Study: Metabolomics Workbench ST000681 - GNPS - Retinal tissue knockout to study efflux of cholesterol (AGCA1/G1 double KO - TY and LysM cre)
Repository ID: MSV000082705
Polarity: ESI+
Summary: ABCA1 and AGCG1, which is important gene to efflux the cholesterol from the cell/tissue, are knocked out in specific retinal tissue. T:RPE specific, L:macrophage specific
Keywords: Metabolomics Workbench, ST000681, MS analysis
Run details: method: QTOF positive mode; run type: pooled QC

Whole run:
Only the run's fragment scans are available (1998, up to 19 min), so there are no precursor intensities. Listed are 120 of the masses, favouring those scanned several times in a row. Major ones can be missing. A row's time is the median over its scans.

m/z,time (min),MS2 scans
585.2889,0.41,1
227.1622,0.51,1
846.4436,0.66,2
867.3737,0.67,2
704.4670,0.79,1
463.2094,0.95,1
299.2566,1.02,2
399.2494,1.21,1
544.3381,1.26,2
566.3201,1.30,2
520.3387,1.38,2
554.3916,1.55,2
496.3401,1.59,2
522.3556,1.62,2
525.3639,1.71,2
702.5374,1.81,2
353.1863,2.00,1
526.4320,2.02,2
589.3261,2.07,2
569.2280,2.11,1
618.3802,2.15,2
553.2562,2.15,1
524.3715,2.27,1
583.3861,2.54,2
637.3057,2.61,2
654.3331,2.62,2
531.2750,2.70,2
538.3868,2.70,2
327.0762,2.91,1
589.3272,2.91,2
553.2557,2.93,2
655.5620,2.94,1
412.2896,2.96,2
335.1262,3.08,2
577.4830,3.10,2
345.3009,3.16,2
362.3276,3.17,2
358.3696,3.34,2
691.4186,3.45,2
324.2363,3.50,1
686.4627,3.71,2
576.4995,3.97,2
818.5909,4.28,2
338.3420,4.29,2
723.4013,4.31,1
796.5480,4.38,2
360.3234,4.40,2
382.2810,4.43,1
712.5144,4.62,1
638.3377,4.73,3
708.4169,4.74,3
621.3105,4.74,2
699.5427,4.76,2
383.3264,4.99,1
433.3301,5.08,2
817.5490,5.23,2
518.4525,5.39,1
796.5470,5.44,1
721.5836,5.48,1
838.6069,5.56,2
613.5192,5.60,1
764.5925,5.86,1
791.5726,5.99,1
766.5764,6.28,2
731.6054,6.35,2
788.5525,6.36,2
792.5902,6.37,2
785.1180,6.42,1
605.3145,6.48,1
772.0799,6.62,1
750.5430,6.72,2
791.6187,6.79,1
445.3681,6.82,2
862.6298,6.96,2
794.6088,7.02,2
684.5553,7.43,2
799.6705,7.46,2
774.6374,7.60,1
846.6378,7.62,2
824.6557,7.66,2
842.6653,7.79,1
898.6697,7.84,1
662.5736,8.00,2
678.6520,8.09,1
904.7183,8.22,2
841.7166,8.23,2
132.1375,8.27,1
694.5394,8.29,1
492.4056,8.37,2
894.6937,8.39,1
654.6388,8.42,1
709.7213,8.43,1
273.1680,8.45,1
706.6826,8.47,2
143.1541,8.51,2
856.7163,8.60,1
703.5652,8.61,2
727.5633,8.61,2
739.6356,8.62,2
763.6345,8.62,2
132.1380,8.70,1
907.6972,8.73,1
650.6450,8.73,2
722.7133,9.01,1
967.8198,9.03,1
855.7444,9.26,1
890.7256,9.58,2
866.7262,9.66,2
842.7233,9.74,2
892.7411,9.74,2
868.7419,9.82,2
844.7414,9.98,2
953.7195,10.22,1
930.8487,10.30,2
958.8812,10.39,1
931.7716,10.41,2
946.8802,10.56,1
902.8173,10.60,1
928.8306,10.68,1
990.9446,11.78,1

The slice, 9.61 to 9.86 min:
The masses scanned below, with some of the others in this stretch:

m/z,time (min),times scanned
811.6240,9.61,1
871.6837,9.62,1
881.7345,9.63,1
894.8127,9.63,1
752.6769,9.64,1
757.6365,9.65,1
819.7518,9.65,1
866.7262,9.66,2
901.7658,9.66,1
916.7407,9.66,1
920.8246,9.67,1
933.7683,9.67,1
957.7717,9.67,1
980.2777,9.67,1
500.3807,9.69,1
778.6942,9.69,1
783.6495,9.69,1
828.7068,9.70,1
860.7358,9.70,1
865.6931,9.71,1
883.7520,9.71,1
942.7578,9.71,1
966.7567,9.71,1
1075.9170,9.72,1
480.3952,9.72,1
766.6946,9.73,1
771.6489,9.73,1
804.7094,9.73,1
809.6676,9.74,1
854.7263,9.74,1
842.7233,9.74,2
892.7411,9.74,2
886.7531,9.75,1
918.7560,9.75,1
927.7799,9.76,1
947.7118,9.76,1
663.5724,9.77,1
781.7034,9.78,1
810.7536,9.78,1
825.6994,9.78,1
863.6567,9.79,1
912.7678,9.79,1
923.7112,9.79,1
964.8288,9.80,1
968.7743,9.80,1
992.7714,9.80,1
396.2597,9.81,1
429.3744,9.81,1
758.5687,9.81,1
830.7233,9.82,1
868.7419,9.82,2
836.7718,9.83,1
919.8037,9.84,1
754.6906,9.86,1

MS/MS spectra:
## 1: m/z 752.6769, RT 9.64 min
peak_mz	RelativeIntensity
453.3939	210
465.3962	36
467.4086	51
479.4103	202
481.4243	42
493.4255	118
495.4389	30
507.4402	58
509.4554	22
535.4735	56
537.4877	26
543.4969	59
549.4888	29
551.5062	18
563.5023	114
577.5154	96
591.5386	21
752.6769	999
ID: triacylglycerol; TG 43:1; C46H86O6; [M+NH4]+.
Assigned peaks: 453.3939: C28H53O4+ | 465.3962: C29H53O4+ | 467.4086: C29H55O4+ | 479.4103: C30H55O4+ | 481.4243: C30H57O4+ | 493.4255: C31H57O4+ | 495.4389: C31H59O4+ | 507.4402: C32H59O4+ | 509.4554: C32H61O4+ | 535.4735: C34H63O4+ | 537.4877: C34H65O4+ | 543.4969: C33H67O5+ | 549.4888: C35H65O4+ | 551.5062: C35H67O4+ | 563.5023: C36H67O4+ | 577.5154: C37H69O4+ | 752.6769: C46H90NO6+ precursor

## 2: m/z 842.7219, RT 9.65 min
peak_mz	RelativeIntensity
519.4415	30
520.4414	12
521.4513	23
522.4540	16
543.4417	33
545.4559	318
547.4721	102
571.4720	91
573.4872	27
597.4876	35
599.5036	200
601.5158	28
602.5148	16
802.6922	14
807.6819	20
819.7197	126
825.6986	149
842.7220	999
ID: Level 3: TG 50:5 | C53H92O6 | [M+NH4]+.
Assigned peaks: 519.4415: C33H59O4+ | 522.4540: C32H60NO4+ | 543.4417: C35H59O4+ | 545.4559: C35H61O4+ | 547.4721: C35H63O4+ | 571.4720: C37H63O4+ | 573.4872: C37H65O4+ | 597.4876: C39H65O4+ | 599.5036: C39H67O4+ | 601.5158: C39H69O4+ | 602.5148: C38H68NO4+ | 802.6922: C50H92NO6+ | 807.6819: C53H91O5+ | 825.6986: C53H93O6+ | 842.7220: C53H96NO6+ precursor

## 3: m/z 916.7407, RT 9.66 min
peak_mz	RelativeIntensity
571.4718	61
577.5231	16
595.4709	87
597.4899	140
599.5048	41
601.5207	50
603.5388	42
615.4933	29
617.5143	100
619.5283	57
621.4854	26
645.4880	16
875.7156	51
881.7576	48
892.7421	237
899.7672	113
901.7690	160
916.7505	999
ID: Formula only (level 4): ion C59H98NO6+; adduct uncertain.
Assigned peaks: 571.4718: C37H63O4+ | 595.4709: C39H63O4+ | 599.5048: C39H67O4+ | 615.4933: C39H67O5+ | 617.5143: C39H69O5+ | 619.5283: C39H71O5+ | 621.4854: C41H65O4+ | 645.4880: C43H65O4+ | 875.7156: C57H95O6+

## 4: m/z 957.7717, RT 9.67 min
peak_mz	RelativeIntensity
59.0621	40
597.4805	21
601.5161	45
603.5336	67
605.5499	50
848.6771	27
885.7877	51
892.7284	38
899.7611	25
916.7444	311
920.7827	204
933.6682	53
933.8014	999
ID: Tentative composition C61H101N2O6+. This ion alone may not settle the call. Some main peaks are unassigned, so the spectrum may be mixed.

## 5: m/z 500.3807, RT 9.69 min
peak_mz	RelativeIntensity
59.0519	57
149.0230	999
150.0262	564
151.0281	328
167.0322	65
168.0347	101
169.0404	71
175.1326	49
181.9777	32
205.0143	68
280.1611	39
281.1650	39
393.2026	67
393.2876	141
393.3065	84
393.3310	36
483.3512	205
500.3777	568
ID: Tentative composition C24H54NO9+. This spectrum alone may not be enough to confirm it. (p = 0.53).
Assigned peaks: 149.0230: C8H5O3+ | 175.1326: C9H19O3+ | 483.3512: C24H51O9+ | 500.3777: C24H54NO9+ precursor
Possible structures for C24H50O9 [M+NH4]+ (probability): PPG (8), CC(O)COC(C)COC(C)COC(C)COC(C)COC(C)COC(C)COC(C)CO, p=0.36 | not listed, p=0.64

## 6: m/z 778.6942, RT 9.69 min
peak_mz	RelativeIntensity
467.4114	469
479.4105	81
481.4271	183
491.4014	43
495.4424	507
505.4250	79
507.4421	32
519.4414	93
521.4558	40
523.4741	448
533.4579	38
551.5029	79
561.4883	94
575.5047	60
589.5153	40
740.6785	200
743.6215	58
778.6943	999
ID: Composition C48H92NO6+; not identified further. (p = 0.93). Likely class: Glycerolipids.
Assigned peaks: 467.4114: C29H55O4+ | 479.4105: C30H55O4+ | 481.4271: C30H57O4+ | 495.4424: C31H59O4+ | 505.4250: C32H57O4+ | 507.4421: C32H59O4+ | 519.4414: C33H59O4+ | 521.4558: C33H61O4+ | 523.4741: C33H63O4+ | 533.4579: C34H61O4+ | 551.5029: C35H67O4+ | 561.4883: C36H65O4+ | 575.5047: C37H67O4+ | 589.5153: C38H69O4+ | 740.6785: C45H90NO6+ | 778.6943: C48H92NO6+ precursor

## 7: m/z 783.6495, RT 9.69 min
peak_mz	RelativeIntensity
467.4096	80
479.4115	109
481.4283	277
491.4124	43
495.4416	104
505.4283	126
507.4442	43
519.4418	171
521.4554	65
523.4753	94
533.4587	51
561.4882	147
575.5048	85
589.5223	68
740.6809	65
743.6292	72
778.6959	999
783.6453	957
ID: Composition C48H88NaO6+; not identified further. This ion alone may not settle the call.

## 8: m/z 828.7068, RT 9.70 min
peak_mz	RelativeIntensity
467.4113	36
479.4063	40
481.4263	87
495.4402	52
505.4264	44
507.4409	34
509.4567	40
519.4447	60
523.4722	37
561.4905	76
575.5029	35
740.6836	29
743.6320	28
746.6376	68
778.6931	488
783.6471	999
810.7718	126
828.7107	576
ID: Tentative composition C52H94NO6+. (p = 0.74). Likely class: Glycerolipids.
Assigned peaks: 479.4063: C30H55O4+ | 481.4263: C30H57O4+ | 495.4402: C31H59O4+ | 505.4264: C32H57O4+ | 509.4567: C32H61O4+ | 561.4905: C36H65O4+ | 778.6931: C48H92NO6+ | 783.6471: C50H87O6+ | 828.7107: C52H94NO6+ precursor

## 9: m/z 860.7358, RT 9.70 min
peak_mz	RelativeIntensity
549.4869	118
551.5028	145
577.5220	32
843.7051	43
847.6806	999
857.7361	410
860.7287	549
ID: Tentative composition C53H98NO7+. This ion alone may not settle the call. Some main peaks are unassigned, so the spectrum may be mixed.

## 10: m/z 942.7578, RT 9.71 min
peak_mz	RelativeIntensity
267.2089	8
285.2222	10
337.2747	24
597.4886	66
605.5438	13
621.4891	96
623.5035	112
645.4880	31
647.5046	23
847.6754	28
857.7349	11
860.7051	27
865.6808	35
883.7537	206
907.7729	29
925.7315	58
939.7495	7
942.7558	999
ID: Level 3: TG 58:11 | C61H96O6 | [M+NH4]+.
Assigned peaks: 285.2222: C20H29O+ | 337.2747: C21H37O3+ | 597.4886: C39H65O4+ | 621.4891: C41H65O4+ | 623.5035: C41H67O4+ | 645.4880: C43H65O4+ | 647.5046: C43H67O4+ | 847.6754: C55H91O6+ | 857.7349: C58H97O4+ | 883.7537: C60H99O4+ | 925.7315: C61H97O6+ | 942.7558: C61H100NO6+ precursor

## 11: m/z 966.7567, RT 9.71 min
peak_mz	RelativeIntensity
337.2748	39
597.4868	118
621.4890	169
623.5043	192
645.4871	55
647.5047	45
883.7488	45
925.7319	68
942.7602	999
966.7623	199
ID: Composition C63H100NO6+; not identified further.

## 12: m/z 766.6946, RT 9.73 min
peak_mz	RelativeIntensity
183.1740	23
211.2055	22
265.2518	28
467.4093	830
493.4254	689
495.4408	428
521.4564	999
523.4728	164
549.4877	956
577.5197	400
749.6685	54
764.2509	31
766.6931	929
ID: triacylglycerol; TG 44:1; C47H88O6; [M+NH4]+.
Assigned peaks: 467.4093: C29H55O4+ | 493.4254: C31H57O4+ | 495.4408: C31H59O4+ | 521.4564: C33H61O4+ | 523.4728: C33H63O4+ | 549.4877: C35H65O4+ | 577.5197: C37H69O4+ | 749.6685: C47H89O6+ | 766.6931: C47H92NO6+ precursor

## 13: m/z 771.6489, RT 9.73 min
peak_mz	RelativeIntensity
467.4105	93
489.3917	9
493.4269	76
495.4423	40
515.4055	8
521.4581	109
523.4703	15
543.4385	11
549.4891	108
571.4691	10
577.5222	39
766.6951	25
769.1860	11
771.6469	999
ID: Comes out with scan 12, and the two masses fit one molecule, C47H88O6, as [M+NH4]+ there and [M+Na]+ here. The ion is then C47H88NaO6+.
Assigned peaks: 467.4105: C29H55O4+ | 493.4269: C31H57O4+ | 495.4423: C31H59O4+ | 515.4055: C31H56NaO4+ | 521.4581: C33H61O4+ | 543.4385: C33H60NaO4+ | 549.4891: C35H65O4+ | 571.4691: C35H64NaO4+ | 577.5222: C37H69O4+ | 771.6469: C47H88NaO6+ precursor

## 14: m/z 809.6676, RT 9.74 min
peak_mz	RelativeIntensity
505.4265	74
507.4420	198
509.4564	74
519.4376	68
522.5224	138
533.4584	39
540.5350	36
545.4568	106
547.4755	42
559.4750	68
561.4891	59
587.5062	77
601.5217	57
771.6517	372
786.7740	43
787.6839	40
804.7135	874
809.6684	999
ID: Tentative composition C50H90NaO6+. This ion alone may not settle the call.

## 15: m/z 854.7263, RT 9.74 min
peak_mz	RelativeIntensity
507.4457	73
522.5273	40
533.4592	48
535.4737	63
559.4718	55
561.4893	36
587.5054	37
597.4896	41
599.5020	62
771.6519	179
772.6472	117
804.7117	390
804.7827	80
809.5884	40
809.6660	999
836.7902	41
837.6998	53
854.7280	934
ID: Tentative composition C54H96NO6+. (p = 0.74).
Assigned peaks: 522.5273: C34H68NO2+ | 535.4737: C34H63O4+ | 559.4718: C36H63O4+ | 597.4896: C39H65O4+ | 599.5020: C39H67O4+ | 771.6519: C49H87O6+ | 772.6472: C48H86NO6+ | 804.7117: C50H94NO6+ | 809.6660: C52H89O6+ | 837.6998: C54H93O6+ | 854.7280: C54H96NO6+ precursor

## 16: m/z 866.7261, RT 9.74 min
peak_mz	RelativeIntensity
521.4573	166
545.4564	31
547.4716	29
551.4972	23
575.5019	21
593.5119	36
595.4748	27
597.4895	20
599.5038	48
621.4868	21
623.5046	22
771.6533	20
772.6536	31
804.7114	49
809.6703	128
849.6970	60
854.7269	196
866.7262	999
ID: Tentative composition C55H96NO6+. (p = 0.86). Likely class: Glycerolipids.
Assigned peaks: 521.4573: C33H61O4+ | 545.4564: C35H61O4+ | 547.4716: C35H63O4+ | 575.5019: C37H67O4+ | 593.5119: C37H69O5+ | 595.4748: C39H63O4+ | 597.4895: C39H65O4+ | 599.5038: C39H67O4+ | 621.4868: C41H65O4+ | 623.5046: C41H67O4+ | 771.6533: C49H87O6+ | 772.6536: C52H86NO3+ | 809.6703: C52H89O6+ | 849.6970: C55H93O6+ | 866.7262: C55H96NO6+ precursor

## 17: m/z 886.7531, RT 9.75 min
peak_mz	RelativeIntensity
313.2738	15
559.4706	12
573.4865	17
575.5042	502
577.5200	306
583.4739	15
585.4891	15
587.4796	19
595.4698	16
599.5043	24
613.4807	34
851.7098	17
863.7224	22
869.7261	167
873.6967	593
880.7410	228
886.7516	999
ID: Composition C55H100NO7+; not identified further. (p = 0.98). Likely class: Glycerolipids.
Assigned peaks: 575.5042: C37H67O4+ | 577.5200: C37H69O4+ | 613.4807: C39H65O5+ | 869.7261: C55H97O7+ | 886.7516: C55H100NO7+ precursor

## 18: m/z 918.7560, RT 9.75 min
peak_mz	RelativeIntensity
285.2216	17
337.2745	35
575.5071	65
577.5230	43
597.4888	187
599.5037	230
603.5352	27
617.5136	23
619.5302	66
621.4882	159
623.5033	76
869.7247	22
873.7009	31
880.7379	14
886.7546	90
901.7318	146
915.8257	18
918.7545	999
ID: Composition C59H100NO6+; not identified further. (p = 1.00). Likely class: Glycerolipids.
Assigned peaks: 285.2216: C20H29O+ | 337.2745: C21H37O3+ | 577.5230: C40H67NO+• | 597.4888: C39H65O4+ | 599.5037: C39H67O4+ | 603.5352: C39H71O4+ | 617.5136: C39H69O5+ | 619.5302: C39H71O5+ | 621.4882: C41H65O4+ | 623.5033: C41H67O4+ | 873.7009: C57H93O6+ | 880.7379: C56H98NO6+ | 901.7318: C59H97O6+ | 918.7545: C59H100NO6+ precursor

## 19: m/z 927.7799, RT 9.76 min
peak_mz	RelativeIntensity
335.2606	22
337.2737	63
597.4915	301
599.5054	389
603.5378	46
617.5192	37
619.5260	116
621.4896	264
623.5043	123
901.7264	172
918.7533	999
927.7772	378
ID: Composition C57H103N2O7+; not identified further. This ion alone may not settle the call.

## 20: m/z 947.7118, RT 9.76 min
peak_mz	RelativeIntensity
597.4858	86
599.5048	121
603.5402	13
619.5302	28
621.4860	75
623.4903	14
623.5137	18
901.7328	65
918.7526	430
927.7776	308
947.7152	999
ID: Elutes with scan 10, and together they fit one molecule, C61H96O6, as [M+NH4]+ there and [M+Na]+ here. So this ion is probably C61H96NaO6+.

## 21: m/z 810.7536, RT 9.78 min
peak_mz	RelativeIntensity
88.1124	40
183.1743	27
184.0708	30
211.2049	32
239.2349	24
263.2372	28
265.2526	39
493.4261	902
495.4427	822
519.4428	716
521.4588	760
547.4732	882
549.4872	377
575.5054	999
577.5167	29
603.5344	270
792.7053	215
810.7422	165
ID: Tentative composition C50H100NO6+. Some main peaks are unassigned, so the spectrum may be mixed.

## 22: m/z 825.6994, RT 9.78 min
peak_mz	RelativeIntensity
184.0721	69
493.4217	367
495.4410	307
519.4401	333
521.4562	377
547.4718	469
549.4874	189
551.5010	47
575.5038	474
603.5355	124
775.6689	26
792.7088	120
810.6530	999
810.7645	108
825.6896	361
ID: Elutes with scan 2, and the two masses fit one molecule, C53H92O6, as [M+NH4]+ there and [M+H]+ here. The ion is then C53H93O6+.
Assigned peaks: 493.4217: C31H57O4+ | 495.4410: C31H59O4+ | 519.4401: C33H59O4+ | 521.4562: C33H61O4+ | 547.4718: C35H63O4+ | 549.4874: C35H65O4+ | 551.5010: C35H67O4+ | 575.5038: C37H67O4+ | 603.5355: C39H71O4+ | 825.6896: C53H93O6+ precursor

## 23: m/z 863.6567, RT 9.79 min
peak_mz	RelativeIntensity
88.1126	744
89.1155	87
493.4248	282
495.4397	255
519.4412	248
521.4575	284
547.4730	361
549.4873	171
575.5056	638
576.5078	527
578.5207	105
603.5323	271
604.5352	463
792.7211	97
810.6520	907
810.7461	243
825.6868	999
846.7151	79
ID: Appears at about the same time as scan 2, and the two masses fit one molecule, C53H92O6, as [M+NH4]+ there and [M+K]+ here. That would make the ion C53H92KO6+.
Assigned peaks: 493.4248: C31H57O4+ | 495.4397: C31H59O4+ | 519.4412: C33H59O4+ | 521.4575: C33H61O4+ | 547.4730: C35H63O4+ | 549.4873: C35H65O4+ | 575.5056: C37H67O4+ | 576.5078: C37H68O4+• | 578.5207: C39H71K+• | 603.5323: C39H71O4+ | 604.5352: C41H73K+• | 810.6520: C50H91KO5+•

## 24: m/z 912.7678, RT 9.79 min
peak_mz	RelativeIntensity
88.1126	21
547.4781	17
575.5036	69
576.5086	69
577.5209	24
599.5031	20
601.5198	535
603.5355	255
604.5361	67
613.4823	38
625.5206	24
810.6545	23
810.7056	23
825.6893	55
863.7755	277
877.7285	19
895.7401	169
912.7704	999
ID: Tentative composition C57H102NO7+.
Assigned peaks: 575.5036: C37H67O4+ | 576.5086: C37H68O4+• | 601.5198: C39H69O4+ | 603.5355: C39H71O4+ | 613.4823: C39H65O5+ | 625.5206: C41H69O4+ | 810.6545: C51H88NO6+ | 810.7056: C56H92NO2+ | 895.7401: C57H99O7+ | 912.7704: C57H102NO7+ precursor

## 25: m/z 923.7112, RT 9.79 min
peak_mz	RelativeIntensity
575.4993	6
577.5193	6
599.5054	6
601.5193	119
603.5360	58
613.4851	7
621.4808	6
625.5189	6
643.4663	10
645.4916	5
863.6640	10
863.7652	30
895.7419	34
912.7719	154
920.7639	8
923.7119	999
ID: Composition C59H96NaO6+; not identified further. This ion alone may not settle the call.

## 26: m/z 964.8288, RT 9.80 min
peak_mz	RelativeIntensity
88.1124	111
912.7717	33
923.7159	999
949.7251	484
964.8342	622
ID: Tentative composition C62H110NO6+. This scan alone may not settle the call. Some main peaks are unassigned, so the spectrum may be mixed.

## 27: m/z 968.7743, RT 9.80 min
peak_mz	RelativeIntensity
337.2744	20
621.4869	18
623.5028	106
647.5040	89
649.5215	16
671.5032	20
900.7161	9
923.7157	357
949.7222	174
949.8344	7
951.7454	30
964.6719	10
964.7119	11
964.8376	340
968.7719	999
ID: [M+NH4]+ of TG 60:12, C63H98O6 (rule-based lipid annotation). Only the total of carbons and double bonds is known.
Assigned peaks: 337.2744: C21H37O3+ | 621.4869: C41H65O4+ | 623.5028: C41H67O4+ | 647.5040: C43H67O4+ | 671.5032: C45H67O4+ | 923.7157: C61H95O6+ | 951.7454: C63H99O6+ | 968.7719: C63H102NO6+ precursor

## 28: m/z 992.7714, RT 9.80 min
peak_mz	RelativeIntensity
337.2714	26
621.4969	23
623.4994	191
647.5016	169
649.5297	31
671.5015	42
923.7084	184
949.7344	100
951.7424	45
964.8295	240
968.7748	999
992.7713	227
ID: Composition C65H102NO6+; not identified further.

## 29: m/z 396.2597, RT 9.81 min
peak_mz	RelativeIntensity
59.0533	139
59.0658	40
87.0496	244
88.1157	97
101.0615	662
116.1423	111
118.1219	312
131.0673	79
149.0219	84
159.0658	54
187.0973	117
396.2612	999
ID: Small ions: 118.1219 C6H16NO+, 116.1423 C7H18N+.

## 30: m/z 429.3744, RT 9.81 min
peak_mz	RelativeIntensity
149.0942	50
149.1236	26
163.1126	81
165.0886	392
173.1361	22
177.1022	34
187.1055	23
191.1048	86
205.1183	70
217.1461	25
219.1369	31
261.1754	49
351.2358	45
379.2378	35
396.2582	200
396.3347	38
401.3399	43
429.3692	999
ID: Composition C29H49O2+; not identified further.

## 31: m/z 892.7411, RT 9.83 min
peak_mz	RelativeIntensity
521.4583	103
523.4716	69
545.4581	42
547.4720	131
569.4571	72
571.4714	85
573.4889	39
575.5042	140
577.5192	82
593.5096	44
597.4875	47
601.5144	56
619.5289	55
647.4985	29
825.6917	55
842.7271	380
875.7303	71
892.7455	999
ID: Precursor ion composition C57H98NO6+; no structure assigned.
Assigned peaks: 523.4716: C33H63O4+ | 547.4720: C35H63O4+ | 569.4571: C37H61O4+ | 571.4714: C37H63O4+ | 573.4889: C37H65O4+ | 575.5042: C37H67O4+ | 577.5192: C37H69O4+ | 593.5096: C37H69O5+ | 597.4875: C39H65O4+ | 601.5144: C39H69O4+ | 619.5289: C39H71O5+ | 647.4985: C43H67O4+ | 825.6917: C53H93O6+ | 842.7271: C53H96NO6+ | 875.7303: C57H97NO5+• | 892.7455: C57H98NO6+ precursor

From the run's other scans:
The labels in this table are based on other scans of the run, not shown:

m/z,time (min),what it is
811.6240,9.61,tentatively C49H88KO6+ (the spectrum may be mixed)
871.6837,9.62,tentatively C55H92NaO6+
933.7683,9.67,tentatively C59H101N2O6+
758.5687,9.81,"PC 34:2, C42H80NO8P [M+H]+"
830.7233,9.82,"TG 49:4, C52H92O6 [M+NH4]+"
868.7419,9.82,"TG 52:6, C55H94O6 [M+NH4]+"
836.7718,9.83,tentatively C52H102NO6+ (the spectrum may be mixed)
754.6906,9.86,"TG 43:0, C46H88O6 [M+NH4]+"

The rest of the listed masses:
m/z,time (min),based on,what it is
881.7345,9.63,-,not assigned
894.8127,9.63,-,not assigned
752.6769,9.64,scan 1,"TG 43:1, C46H86O6 [M+NH4]+"
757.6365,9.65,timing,probably [M+Na]+ of the molecule that gives 752.6769 (TG 43:1)
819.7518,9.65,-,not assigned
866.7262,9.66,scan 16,tentatively C55H96NO6+
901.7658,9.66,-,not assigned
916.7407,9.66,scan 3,C59H98NO6+
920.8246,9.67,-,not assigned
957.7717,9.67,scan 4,tentatively C61H101N2O6+ (the spectrum may be mixed)
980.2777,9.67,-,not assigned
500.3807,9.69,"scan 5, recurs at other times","tentatively C24H54NO9+ (perhaps background, or a peak's tail)"
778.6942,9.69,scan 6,C48H92NO6+
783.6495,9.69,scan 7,probably C48H88NaO6+
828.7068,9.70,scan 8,tentatively C52H94NO6+
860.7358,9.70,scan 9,tentatively C53H98NO7+ (the spectrum may be mixed)
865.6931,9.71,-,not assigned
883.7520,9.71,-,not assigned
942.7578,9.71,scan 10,"TG 58:11, C61H96O6 [M+NH4]+"
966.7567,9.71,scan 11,probably C63H100NO6+
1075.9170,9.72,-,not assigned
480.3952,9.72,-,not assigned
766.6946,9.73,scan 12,"TG 44:1, C47H88O6 [M+NH4]+"
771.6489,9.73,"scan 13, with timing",probably [M+Na]+ of the molecule that gives 766.6946 (TG 44:1)
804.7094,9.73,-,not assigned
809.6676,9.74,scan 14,tentatively C50H90NaO6+
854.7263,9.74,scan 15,tentatively C54H96NO6+
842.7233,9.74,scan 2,"TG 50:5, C53H92O6 [M+NH4]+"
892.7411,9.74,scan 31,C57H98NO6+
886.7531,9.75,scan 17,C55H100NO7+
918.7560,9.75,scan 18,C59H100NO6+
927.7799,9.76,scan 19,probably C57H103N2O7+
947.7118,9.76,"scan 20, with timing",probably [M+Na]+ of the molecule that gives 942.7578 (TG 58:11)
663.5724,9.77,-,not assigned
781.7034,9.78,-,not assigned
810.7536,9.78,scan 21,tentatively C50H100NO6+ (the spectrum may be mixed)
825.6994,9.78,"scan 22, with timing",probably [M+H]+ of the molecule that gives 842.7233 (TG 50:5)
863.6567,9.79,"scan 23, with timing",probably [M+K]+ of the molecule that gives 842.7233 (TG 50:5)
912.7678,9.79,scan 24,tentatively C57H102NO7+
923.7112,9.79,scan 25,probably C59H96NaO6+
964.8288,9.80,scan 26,tentatively C62H110NO6+ (the spectrum may be mixed)
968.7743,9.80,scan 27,"TG 60:12, C63H98O6 [M+NH4]+"
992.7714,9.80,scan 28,probably C65H102NO6+
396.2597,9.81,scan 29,not assigned
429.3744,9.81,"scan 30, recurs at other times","probably C29H49O2+ (perhaps background, or a peak's tail)"
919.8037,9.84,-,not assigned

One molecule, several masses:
- At 9.64 min, 2 masses probably come from one molecule, TG 43:1 (C46H86O6): 752.6769 [M+NH4]+ and 757.6365 [M+Na]+.
- At 9.71 min, 2 masses probably come from one molecule, TG 58:11 (C61H96O6): 942.7578 [M+NH4]+ and 947.7118 [M+Na]+.
- At 9.73 min, 2 masses probably come from one molecule, TG 44:1 (C47H88O6): 766.6946 [M+NH4]+ and 771.6489 [M+Na]+.
- At 9.74 min, 3 masses probably come from one molecule, TG 50:5 (C53H92O6): 842.7233 [M+NH4]+, 825.6994 [M+H]+ and 863.6567 [M+K]+.